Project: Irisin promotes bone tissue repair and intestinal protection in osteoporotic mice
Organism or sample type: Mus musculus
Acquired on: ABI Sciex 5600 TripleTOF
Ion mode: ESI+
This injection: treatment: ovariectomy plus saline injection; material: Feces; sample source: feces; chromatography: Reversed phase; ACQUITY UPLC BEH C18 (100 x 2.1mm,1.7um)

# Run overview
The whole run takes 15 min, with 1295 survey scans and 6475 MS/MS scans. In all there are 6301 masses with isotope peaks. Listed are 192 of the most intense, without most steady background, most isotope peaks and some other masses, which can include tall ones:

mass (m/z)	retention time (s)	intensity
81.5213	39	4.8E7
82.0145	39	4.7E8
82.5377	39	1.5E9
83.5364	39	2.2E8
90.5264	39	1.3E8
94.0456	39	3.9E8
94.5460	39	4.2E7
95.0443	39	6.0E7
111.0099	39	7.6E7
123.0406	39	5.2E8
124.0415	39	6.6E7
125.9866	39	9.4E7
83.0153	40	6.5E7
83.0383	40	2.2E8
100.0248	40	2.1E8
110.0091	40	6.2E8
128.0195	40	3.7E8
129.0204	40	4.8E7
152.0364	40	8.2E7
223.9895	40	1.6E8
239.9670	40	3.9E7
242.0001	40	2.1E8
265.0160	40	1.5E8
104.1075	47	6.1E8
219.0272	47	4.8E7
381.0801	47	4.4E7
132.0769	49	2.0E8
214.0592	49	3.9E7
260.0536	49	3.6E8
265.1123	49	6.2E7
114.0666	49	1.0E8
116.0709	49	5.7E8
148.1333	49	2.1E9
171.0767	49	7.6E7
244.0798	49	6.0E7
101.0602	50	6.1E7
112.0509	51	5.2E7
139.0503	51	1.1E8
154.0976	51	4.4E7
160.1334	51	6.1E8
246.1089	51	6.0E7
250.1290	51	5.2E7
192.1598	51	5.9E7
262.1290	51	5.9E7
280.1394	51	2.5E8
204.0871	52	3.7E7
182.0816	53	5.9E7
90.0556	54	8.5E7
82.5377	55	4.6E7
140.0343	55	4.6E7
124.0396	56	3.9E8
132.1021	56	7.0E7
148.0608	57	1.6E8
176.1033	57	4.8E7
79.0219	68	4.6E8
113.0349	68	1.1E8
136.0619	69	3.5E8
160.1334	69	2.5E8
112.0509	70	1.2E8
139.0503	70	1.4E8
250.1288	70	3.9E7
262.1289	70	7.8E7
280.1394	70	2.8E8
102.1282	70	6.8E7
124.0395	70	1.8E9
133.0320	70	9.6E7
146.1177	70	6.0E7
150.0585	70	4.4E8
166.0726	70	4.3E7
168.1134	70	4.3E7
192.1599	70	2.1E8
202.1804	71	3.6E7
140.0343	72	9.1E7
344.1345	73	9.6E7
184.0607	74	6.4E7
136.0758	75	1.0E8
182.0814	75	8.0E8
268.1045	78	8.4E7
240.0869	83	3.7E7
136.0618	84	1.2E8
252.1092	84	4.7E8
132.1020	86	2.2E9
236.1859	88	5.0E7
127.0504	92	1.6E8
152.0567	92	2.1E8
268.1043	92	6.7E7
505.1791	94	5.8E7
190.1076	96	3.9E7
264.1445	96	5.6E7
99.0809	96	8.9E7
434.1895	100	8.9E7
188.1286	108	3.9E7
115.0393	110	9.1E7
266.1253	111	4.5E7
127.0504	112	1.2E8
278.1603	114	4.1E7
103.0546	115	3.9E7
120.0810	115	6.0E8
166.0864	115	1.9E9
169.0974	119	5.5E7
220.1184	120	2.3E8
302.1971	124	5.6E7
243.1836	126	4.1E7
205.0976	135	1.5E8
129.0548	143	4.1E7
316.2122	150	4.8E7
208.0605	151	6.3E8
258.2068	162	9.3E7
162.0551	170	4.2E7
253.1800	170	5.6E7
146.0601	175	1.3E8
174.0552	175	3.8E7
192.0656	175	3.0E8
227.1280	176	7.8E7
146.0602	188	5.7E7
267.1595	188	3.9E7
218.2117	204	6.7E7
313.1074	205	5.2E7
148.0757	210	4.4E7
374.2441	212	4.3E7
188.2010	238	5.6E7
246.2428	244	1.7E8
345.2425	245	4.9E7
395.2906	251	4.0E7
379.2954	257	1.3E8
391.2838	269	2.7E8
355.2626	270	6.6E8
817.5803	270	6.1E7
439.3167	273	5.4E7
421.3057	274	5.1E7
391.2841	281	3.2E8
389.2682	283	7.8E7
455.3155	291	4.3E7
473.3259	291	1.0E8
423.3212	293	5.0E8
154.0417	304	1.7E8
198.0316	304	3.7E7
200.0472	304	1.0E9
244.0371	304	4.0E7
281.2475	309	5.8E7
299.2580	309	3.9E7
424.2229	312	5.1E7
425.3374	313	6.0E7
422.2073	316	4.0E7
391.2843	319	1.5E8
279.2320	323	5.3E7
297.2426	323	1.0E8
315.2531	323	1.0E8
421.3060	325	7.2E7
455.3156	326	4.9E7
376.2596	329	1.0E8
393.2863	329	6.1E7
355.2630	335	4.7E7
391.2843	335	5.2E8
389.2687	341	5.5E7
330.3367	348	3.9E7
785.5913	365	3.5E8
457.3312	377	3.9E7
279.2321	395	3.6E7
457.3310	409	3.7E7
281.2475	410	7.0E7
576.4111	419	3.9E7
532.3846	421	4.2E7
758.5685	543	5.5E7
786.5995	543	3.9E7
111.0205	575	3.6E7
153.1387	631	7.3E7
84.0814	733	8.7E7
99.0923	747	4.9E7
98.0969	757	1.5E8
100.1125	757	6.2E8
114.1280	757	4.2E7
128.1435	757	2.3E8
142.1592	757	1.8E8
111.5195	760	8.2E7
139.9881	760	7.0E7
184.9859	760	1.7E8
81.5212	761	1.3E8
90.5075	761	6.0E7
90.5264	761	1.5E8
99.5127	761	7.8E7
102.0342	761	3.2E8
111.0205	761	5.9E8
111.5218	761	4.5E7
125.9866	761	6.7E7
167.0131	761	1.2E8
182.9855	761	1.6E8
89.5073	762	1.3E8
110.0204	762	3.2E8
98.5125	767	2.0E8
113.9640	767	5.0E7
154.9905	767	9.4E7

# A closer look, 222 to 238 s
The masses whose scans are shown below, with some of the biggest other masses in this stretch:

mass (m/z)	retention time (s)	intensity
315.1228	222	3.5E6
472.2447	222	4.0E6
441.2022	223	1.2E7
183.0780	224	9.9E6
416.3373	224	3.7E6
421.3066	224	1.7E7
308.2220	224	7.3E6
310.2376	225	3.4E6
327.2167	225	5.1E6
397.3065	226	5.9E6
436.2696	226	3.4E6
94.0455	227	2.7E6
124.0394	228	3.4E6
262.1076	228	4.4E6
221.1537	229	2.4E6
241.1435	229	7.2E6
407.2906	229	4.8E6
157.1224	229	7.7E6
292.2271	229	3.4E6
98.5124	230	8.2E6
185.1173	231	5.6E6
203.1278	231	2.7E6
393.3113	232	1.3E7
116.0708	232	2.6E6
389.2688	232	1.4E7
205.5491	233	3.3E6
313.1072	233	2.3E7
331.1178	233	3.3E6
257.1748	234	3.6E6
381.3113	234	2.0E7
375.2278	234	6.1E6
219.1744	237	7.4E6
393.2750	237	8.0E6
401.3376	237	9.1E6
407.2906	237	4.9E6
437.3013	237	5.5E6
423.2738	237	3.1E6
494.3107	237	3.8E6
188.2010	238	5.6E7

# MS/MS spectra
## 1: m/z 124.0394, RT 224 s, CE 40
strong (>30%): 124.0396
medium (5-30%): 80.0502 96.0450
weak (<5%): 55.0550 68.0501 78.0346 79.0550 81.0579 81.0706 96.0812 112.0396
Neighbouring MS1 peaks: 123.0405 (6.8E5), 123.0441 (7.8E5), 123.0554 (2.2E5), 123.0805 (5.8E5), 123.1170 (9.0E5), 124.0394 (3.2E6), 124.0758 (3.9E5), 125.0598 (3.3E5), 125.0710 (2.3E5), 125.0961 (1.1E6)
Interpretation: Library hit: nicotinic acid; C6H5NO2; [M+H]+; O=C(O)c1cccnc1. The spectrum does not separate it from Isonicotinic acid (O=C(O)c1ccncc1).
Peak formulas, by exact mass:
- 68.0501 C4H6N+ (loss of C2O2)
- 78.0346 C5H4N+ (loss of CH2O2)
- 80.0502 C5H6N+ (loss of CO2)
- 96.0450 C5H6NO+ (loss of CO)
- 124.0396 C6H6NO2+ (precursor)

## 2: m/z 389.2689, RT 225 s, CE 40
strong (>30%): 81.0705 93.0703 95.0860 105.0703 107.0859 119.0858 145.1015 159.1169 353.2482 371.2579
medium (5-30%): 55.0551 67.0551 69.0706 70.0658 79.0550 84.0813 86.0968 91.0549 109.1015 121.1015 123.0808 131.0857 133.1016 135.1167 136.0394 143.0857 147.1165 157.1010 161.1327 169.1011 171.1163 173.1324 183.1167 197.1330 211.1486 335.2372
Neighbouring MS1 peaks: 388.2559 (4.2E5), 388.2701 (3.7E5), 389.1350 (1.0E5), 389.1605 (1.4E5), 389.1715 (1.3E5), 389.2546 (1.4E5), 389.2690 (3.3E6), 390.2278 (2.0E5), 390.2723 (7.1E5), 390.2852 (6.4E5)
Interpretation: Mass differences fit 2 H2O to 353.2482, 3 H2O to 335.2372. Fragments with one fitting formula: 173.1324 C13H17+, 169.1011 C13H13+, 161.1327 C12H17+, 159.1169 C12H15+, 145.1015 C11H13+, 143.0857 C11H11+, 135.1167 C10H15+, 133.1016 C10H13+, 131.0857 C10H11+, 121.1015 C9H13+, 119.0858 C9H11+, 109.1015 C8H13+, 107.0859 C8H11+, 105.0703 C8H9+, 95.0860 C7H11+, 93.0703 C7H9+, 91.0549 C7H7+, 86.0968 C5H12N+, 84.0813 C5H10N+, 81.0705 C6H9+, 79.0550 C6H7+, 70.0658 C4H8N+, 69.0706 C5H9+, 67.0551 C5H7+, 55.0551 C4H7+. Possible markers: 91.0549 (benzyl or tropylium), 84.0813 (lysine or pipecolate immonium), 70.0658 (proline immonium).

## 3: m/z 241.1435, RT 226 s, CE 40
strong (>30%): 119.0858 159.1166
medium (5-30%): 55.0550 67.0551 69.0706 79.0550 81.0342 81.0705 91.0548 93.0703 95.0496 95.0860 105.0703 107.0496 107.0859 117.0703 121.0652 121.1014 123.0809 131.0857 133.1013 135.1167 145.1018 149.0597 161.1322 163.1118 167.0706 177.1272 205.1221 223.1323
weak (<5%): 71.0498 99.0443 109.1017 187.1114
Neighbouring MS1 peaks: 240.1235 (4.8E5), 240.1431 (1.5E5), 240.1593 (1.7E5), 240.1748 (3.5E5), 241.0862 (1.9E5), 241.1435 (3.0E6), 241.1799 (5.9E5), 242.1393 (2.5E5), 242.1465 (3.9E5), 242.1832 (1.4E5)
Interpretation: Likely formula C13H20O4 ([M+H]+, ion C13H21O4+). Estimated probability 0.90.
Peak formulas, by exact mass:
- 55.0550 C4H7+
- 67.0551 C5H7+
- 69.0706 C5H9+
- 71.0498 C4H7O+
- 79.0550 C6H7+
- 81.0342 C5H5O+
- 81.0705 C6H9+
- 91.0548 C7H7+
- 93.0703 C7H9+
- 95.0496 C6H7O+
- 95.0860 C7H11+
- 99.0443 C5H7O2+
- 105.0703 C8H9+
- 107.0496 C7H7O+
- 107.0859 C8H11+
- 109.1017 C8H13+
- 117.0703 C9H9+
- 119.0858 C9H11+
- 121.0652 C8H9O+
- 121.1014 C9H13+
- 123.0809 C8H11O+
- 131.0857 C10H11+
- 133.1013 C10H13+
- 135.1167 C10H15+
- 145.1018 C11H13+
- 159.1166 C12H15+
- 161.1322 C12H17+ (loss of CH4O4)
- 163.1118 C11H15O+ (loss of C2H6O3)
- 167.0706 C9H11O3+ (loss of C4H10O)
- 177.1272 C12H17O+ (loss of CH2O2 + H2O)
- 205.1221 C13H17O2+ (loss of 2 H2O)

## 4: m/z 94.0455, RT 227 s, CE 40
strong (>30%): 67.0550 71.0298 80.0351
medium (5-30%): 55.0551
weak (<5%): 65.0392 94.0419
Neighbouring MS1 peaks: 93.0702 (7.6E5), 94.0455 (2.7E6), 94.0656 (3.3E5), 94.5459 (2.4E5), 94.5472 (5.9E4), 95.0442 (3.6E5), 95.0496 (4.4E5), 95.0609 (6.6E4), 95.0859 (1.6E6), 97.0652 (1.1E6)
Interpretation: Not annotated.

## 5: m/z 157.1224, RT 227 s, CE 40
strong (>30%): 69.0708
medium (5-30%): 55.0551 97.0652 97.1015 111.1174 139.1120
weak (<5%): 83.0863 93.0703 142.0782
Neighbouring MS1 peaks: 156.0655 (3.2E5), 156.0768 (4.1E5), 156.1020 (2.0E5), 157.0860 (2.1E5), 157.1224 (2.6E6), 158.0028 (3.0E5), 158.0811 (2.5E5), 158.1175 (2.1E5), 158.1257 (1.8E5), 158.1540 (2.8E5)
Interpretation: Likely formula C9H16O2 ([M+H]+, ion C9H17O2+). Estimated probability 0.98.
Peak formulas, by exact mass:
- 55.0551 C4H7+
- 69.0708 C5H9+ (loss of C4H8O2)
- 83.0863 C6H11+ (loss of C3H6O2)
- 93.0703 C7H9+
- 97.0652 C6H9O+ (loss of C3H8O)
- 97.1015 C7H13+ (loss of C2H4O2)
- 111.1174 C8H15+ (loss of CH2O2)
- 139.1120 C9H15O+ (loss of H2O)
Chance of each structure for C9H16O2 [M+H]+:
- 0.05 Delta-nonalactone, CCCCC1CCCC(=O)O1
- 0.04 5-butan-2-yl-3-methyloxolan-2-one, CCC(C)C1CC(C)C(=O)O1
- 0.04 3-methyl-6-propyloxan-2-one, CCCC1CCC(C)C(=O)O1
- 0.04 7-ethyl-3-methyloxepan-2-one, CCC1CCCC(C)C(=O)O1
- 0.83 other

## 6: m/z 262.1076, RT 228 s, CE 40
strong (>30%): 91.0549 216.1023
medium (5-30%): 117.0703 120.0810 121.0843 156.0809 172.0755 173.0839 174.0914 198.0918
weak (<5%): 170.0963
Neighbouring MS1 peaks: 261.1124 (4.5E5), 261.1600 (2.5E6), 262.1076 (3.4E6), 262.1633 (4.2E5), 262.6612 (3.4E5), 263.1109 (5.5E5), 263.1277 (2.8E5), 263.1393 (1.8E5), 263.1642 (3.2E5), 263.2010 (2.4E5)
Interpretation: Likely formula C14H15NO4 ([M+H]+, ion C14H16NO4+). Estimated probability 0.80.
Peak formulas, by exact mass:
- 91.0549 C7H7+
- 117.0703 C9H9+
- 120.0810 C8H10N+
- 156.0809 C11H10N+
- 170.0963 C12H12N+ (loss of C2H4O4)
- 172.0755 C11H10NO+ (loss of C3H6O3)
- 174.0914 C11H12NO+ (loss of C3H4O3)
- 198.0918 C13H12NO+ (loss of CH2O2 + H2O)
- 216.1023 C13H14NO2+ (loss of CH2O2)
Chance of each structure for C14H15NO4 [M+H]+:
- 0.14 CC(=O)C=CC(=O)NC(Cc1ccccc1)C(=O)O (in silico)
- 0.86 other

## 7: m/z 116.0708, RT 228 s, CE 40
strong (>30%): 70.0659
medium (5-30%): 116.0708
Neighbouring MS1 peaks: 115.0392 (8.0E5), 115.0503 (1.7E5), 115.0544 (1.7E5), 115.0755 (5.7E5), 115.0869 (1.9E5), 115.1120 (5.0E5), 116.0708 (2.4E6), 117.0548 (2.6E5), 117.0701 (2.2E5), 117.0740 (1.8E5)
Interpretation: Best structure, with high confidence: Proline, O=C(O)C1CCCN1 (C5H9NO2, [M+H]+). Estimated probability 0.91.
Peak formulas, by exact mass:
- 70.0659 C4H8N+ pyrrolinium (proline/pyrrolidine immonium)
- 116.0708 C5H10NO2+ (precursor)
Chance of each structure for C5H9NO2 [M+H]+:
- 0.91 Proline, O=C(O)C1CCCN1
- 0.09 other

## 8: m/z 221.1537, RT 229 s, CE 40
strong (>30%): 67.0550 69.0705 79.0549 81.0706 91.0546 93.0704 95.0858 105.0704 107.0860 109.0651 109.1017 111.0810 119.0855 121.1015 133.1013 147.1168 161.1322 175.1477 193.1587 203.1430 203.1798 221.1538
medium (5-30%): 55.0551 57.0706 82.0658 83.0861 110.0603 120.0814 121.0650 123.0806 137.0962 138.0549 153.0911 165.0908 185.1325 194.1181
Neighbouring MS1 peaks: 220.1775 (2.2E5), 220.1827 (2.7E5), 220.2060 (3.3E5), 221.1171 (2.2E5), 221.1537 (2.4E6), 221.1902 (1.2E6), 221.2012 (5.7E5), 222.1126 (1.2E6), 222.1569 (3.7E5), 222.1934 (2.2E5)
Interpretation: The ion at 111.0810 would be the monomer if this is a proton-bound dimer. Mass differences fit H2O to 203.1430, CO to 193.1587, CH2O2 to 175.1477, C2H4O2 to 161.1322. Fragments with one fitting formula: 147.1168 C11H15+, 133.1013 C10H13+, 121.1015 C9H13+, 119.0855 C9H11+, 111.0810 C7H11O+, 109.1017 C8H13+, 107.0860 C8H11+, 105.0704 C8H9+, 95.0858 C7H11+, 93.0704 C7H9+, 91.0546 C7H7+, 83.0861 C6H11+, 81.0706 C6H9+, 79.0549 C6H7+, 69.0705 C5H9+, 67.0550 C5H7+, 57.0706 C4H9+, 55.0551 C4H7+. Possible markers: 91.0546 (benzyl or tropylium).

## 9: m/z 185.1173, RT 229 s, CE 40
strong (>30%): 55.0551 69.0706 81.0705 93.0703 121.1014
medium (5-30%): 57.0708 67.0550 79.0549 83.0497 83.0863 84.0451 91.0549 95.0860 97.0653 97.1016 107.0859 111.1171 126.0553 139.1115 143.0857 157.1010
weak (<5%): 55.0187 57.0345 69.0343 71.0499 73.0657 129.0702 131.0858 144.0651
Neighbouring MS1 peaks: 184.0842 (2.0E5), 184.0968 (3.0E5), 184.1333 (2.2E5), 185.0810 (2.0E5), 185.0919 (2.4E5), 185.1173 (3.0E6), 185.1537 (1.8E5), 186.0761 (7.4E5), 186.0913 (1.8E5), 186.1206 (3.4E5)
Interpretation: Composition C10H17O3+; not identified further. Estimated probability 1.00.
Peak formulas, by exact mass:
- 55.0187 C3H3O+
- 55.0551 C4H7+
- 57.0345 C3H5O+
- 57.0708 C4H9+
- 67.0550 C5H7+
- 69.0343 C4H5O+
- 69.0706 C5H9+
- 71.0499 C4H7O+
- 73.0657 C4H9O+
- 79.0549 C6H7+
- 81.0705 C6H9+
- 83.0497 C5H7O+
- 83.0863 C6H11+
- 91.0549 C7H7+
- 93.0703 C7H9+ (loss of C3H8O3)
- 95.0860 C7H11+ (loss of C3H6O3)
- 97.0653 C6H9O+ (loss of C4H8O2)
- 97.1016 C7H13+ (loss of C3H4O3)
- 107.0859 C8H11+ (loss of C2H6O3)
- 111.1171 C8H15+ (loss of C2H2O3)
- 121.1014 C9H13+ (loss of CH2O2 + H2O)
- 131.0858 C10H11+ (loss of 3 H2O)
- 139.1115 C9H15O+ (loss of CH2O2)

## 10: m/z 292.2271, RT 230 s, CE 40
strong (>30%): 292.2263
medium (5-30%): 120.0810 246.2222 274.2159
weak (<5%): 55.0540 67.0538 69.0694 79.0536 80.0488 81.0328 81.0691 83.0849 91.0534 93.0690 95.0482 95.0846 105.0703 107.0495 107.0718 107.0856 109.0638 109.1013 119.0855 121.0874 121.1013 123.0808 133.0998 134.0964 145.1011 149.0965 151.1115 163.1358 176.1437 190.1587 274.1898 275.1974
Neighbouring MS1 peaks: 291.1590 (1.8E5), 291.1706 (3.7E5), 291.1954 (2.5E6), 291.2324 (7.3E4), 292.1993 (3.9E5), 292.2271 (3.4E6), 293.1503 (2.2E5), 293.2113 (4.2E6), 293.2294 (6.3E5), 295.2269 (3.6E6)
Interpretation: Mass differences fit CH2O2 to 246.2222. Fragments with one fitting formula: 134.0964 C9H12N+, 121.1013 C9H13+, 120.0810 C8H10N+, 119.0855 C9H11+, 109.1013 C8H13+, 107.0856 C8H11+, 105.0703 C8H9+, 69.0694 C5H9+, 67.0538 C5H7+, 55.0540 C4H7+. Possible markers: 120.0810 (phenylalanine immonium).

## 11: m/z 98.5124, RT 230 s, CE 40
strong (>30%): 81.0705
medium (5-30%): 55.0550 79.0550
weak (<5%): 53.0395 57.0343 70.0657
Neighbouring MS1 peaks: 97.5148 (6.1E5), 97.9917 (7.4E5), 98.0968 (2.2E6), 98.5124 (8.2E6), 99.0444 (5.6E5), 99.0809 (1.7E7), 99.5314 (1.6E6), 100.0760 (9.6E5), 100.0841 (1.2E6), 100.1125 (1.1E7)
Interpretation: No confident match or formula. The spectrum may be mixed.

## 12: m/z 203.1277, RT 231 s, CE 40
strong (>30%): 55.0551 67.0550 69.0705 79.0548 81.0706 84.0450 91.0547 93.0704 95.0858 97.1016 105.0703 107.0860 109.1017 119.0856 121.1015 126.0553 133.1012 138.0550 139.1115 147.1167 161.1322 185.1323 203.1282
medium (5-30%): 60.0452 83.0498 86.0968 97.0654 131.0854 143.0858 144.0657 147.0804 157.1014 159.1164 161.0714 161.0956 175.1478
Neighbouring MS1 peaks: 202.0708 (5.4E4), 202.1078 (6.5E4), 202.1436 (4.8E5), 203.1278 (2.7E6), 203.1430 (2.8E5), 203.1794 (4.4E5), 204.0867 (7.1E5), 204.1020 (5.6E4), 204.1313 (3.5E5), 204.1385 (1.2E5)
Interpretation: Mass differences fit CH2O2 + H2O to 139.1115. Fragments with one fitting formula: 144.0657 C6H10NO3+, 109.1017 C8H13+, 97.1016 C7H13+, 97.0654 C6H9O+, 95.0858 C7H11+, 86.0968 C5H12N+, 83.0498 C5H7O+, 81.0706 C6H9+, 69.0705 C5H9+, 67.0550 C5H7+, 55.0551 C4H7+. Possible markers: 86.0968 (leucine or isoleucine immonium).

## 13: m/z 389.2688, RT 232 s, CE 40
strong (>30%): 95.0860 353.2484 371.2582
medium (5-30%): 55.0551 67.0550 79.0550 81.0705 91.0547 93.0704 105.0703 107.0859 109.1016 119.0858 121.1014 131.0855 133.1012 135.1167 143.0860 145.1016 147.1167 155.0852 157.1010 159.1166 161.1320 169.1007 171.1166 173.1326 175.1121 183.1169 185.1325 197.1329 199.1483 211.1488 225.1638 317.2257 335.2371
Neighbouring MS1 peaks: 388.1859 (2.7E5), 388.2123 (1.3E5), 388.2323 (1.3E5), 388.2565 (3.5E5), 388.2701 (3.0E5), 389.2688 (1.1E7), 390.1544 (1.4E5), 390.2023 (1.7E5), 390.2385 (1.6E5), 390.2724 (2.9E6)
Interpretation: Composition C24H37O4+; not identified further. Estimated probability 1.00.
Peak formulas, by exact mass:
- 55.0551 C4H7+
- 67.0550 C5H7+
- 79.0550 C6H7+
- 81.0705 C6H9+
- 91.0547 C7H7+
- 93.0704 C7H9+
- 95.0860 C7H11+
- 105.0703 C8H9+
- 107.0859 C8H11+
- 109.1016 C8H13+
- 119.0858 C9H11+
- 121.1014 C9H13+
- 131.0855 C10H11+
- 133.1012 C10H13+
- 135.1167 C10H15+
- 143.0860 C11H11+
- 145.1016 C11H13+
- 147.1167 C11H15+
- 155.0852 C12H11+
- 157.1010 C12H13+
- 159.1166 C12H15+
- 171.1166 C13H15+
- 173.1326 C13H17+
- 175.1121 C12H15O+
- 183.1169 C14H15+
- 185.1325 C14H17+
- 197.1329 C15H17+
- 199.1483 C15H19+
- 211.1488 C16H19+
- 225.1638 C17H21+
- 335.2371 C24H31O+ (loss of 3 H2O)
- 353.2484 C24H33O2+ (loss of 2 H2O)
- 371.2582 C24H35O3+ (loss of H2O)

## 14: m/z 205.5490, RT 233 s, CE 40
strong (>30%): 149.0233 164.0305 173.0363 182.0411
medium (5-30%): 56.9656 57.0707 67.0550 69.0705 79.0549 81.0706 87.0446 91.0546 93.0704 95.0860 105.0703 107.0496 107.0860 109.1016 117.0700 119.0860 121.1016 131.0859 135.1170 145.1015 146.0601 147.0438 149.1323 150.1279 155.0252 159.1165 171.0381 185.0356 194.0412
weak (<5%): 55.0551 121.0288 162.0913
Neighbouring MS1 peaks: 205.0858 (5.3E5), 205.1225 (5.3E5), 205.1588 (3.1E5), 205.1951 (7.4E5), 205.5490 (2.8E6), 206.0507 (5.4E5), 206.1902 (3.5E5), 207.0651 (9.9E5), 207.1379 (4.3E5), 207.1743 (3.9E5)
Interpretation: No confident match or formula. The spectrum may be mixed.

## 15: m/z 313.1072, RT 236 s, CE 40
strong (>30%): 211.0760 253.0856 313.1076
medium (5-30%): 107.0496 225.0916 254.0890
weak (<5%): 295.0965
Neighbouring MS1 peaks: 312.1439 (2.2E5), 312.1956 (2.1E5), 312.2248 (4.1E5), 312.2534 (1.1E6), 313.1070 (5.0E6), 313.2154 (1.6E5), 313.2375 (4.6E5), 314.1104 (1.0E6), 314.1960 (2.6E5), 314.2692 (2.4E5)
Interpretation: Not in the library, but it fragments like Combretastatin D4 (O=C1CCc2ccc(O)c(c2)Oc2ccc(cc2)CCCO1) offset by +13.9793 = +O -H2. Ion C18H17O5+, neutral C18H16O5. The formula is firmer than the structure.
Peak formulas, by exact mass:
- 107.0496 C7H7O+
- 211.0760 C14H11O2+
- 225.0916 C15H13O2+ (loss of C3H4O3)
- 253.0856 C16H13O3+ (loss of C2H4O2)
- 295.0965 C18H15O4+ (loss of H2O)
- 313.1076 C18H17O5+ (precursor)

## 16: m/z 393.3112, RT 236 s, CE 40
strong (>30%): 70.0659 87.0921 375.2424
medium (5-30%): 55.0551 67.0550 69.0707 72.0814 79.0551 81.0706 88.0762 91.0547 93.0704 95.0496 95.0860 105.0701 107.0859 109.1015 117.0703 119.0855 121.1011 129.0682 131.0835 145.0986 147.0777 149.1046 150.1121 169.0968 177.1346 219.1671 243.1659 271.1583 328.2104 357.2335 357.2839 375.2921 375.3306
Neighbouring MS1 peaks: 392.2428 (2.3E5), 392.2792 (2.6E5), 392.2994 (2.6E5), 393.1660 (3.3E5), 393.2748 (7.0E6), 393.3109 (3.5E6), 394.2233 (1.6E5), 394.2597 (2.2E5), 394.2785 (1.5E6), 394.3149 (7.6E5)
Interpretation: Tentative composition C23H41N2O3+. Estimated probability 0.56. The spectrum may be mixed.
Peak formulas, by exact mass:
- 55.0551 C4H7+
- 67.0550 C5H7+
- 69.0707 C5H9+
- 70.0659 C4H8N+
- 72.0814 C4H10N+
- 79.0551 C6H7+
- 81.0706 C6H9+
- 87.0921 C4H11N2+
- 88.0762 C4H10NO+
- 91.0547 C7H7+
- 93.0704 C7H9+
- 95.0496 C6H7O+
- 95.0860 C7H11+
- 105.0701 C8H9+
- 107.0859 C8H11+
- 109.1015 C8H13+
- 117.0703 C9H9+
- 119.0855 C9H11+
- 121.1011 C9H13+
- 145.0986 C6H13N2O2+
- 147.0777 C5H11N2O3+
- 150.1121 C6H16NO3+
- 169.0968 C8H13N2O2+

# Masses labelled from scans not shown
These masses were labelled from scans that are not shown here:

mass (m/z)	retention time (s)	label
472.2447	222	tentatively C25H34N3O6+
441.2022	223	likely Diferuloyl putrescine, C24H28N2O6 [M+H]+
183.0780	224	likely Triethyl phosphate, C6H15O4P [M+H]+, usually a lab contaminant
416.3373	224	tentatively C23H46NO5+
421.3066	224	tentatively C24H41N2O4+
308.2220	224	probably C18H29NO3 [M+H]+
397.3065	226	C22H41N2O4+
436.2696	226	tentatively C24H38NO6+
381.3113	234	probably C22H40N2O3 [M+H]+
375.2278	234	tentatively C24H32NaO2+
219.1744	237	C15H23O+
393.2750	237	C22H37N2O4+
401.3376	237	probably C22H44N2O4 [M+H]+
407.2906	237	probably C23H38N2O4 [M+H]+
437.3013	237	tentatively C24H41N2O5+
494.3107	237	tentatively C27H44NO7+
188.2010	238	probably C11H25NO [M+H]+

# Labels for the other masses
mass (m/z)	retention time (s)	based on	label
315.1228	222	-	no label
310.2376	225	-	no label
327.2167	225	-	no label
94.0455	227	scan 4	no label
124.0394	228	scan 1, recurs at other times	putatively nicotinic acid or an isomer, C6H5NO2 [M+H]+ (perhaps background, or a peak's tail)
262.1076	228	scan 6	probably C14H15NO4 [M+H]+
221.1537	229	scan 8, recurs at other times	no label (perhaps background, or a peak's tail)
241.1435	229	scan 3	probably C13H20O4 [M+H]+
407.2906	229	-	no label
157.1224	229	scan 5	probably C9H16O2 [M+H]+
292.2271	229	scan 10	no label
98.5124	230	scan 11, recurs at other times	no label (perhaps background, or a peak's tail)
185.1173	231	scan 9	C10H17O3+
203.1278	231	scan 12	no label
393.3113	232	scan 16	tentatively C23H41N2O3+ (the spectrum may be mixed)
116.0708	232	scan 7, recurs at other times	Proline, C5H9NO2 [M+H]+ (perhaps background, or a peak's tail)
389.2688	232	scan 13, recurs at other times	C24H37O4+ (perhaps background, or a peak's tail)
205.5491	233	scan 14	no label
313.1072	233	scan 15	C18H17O5+
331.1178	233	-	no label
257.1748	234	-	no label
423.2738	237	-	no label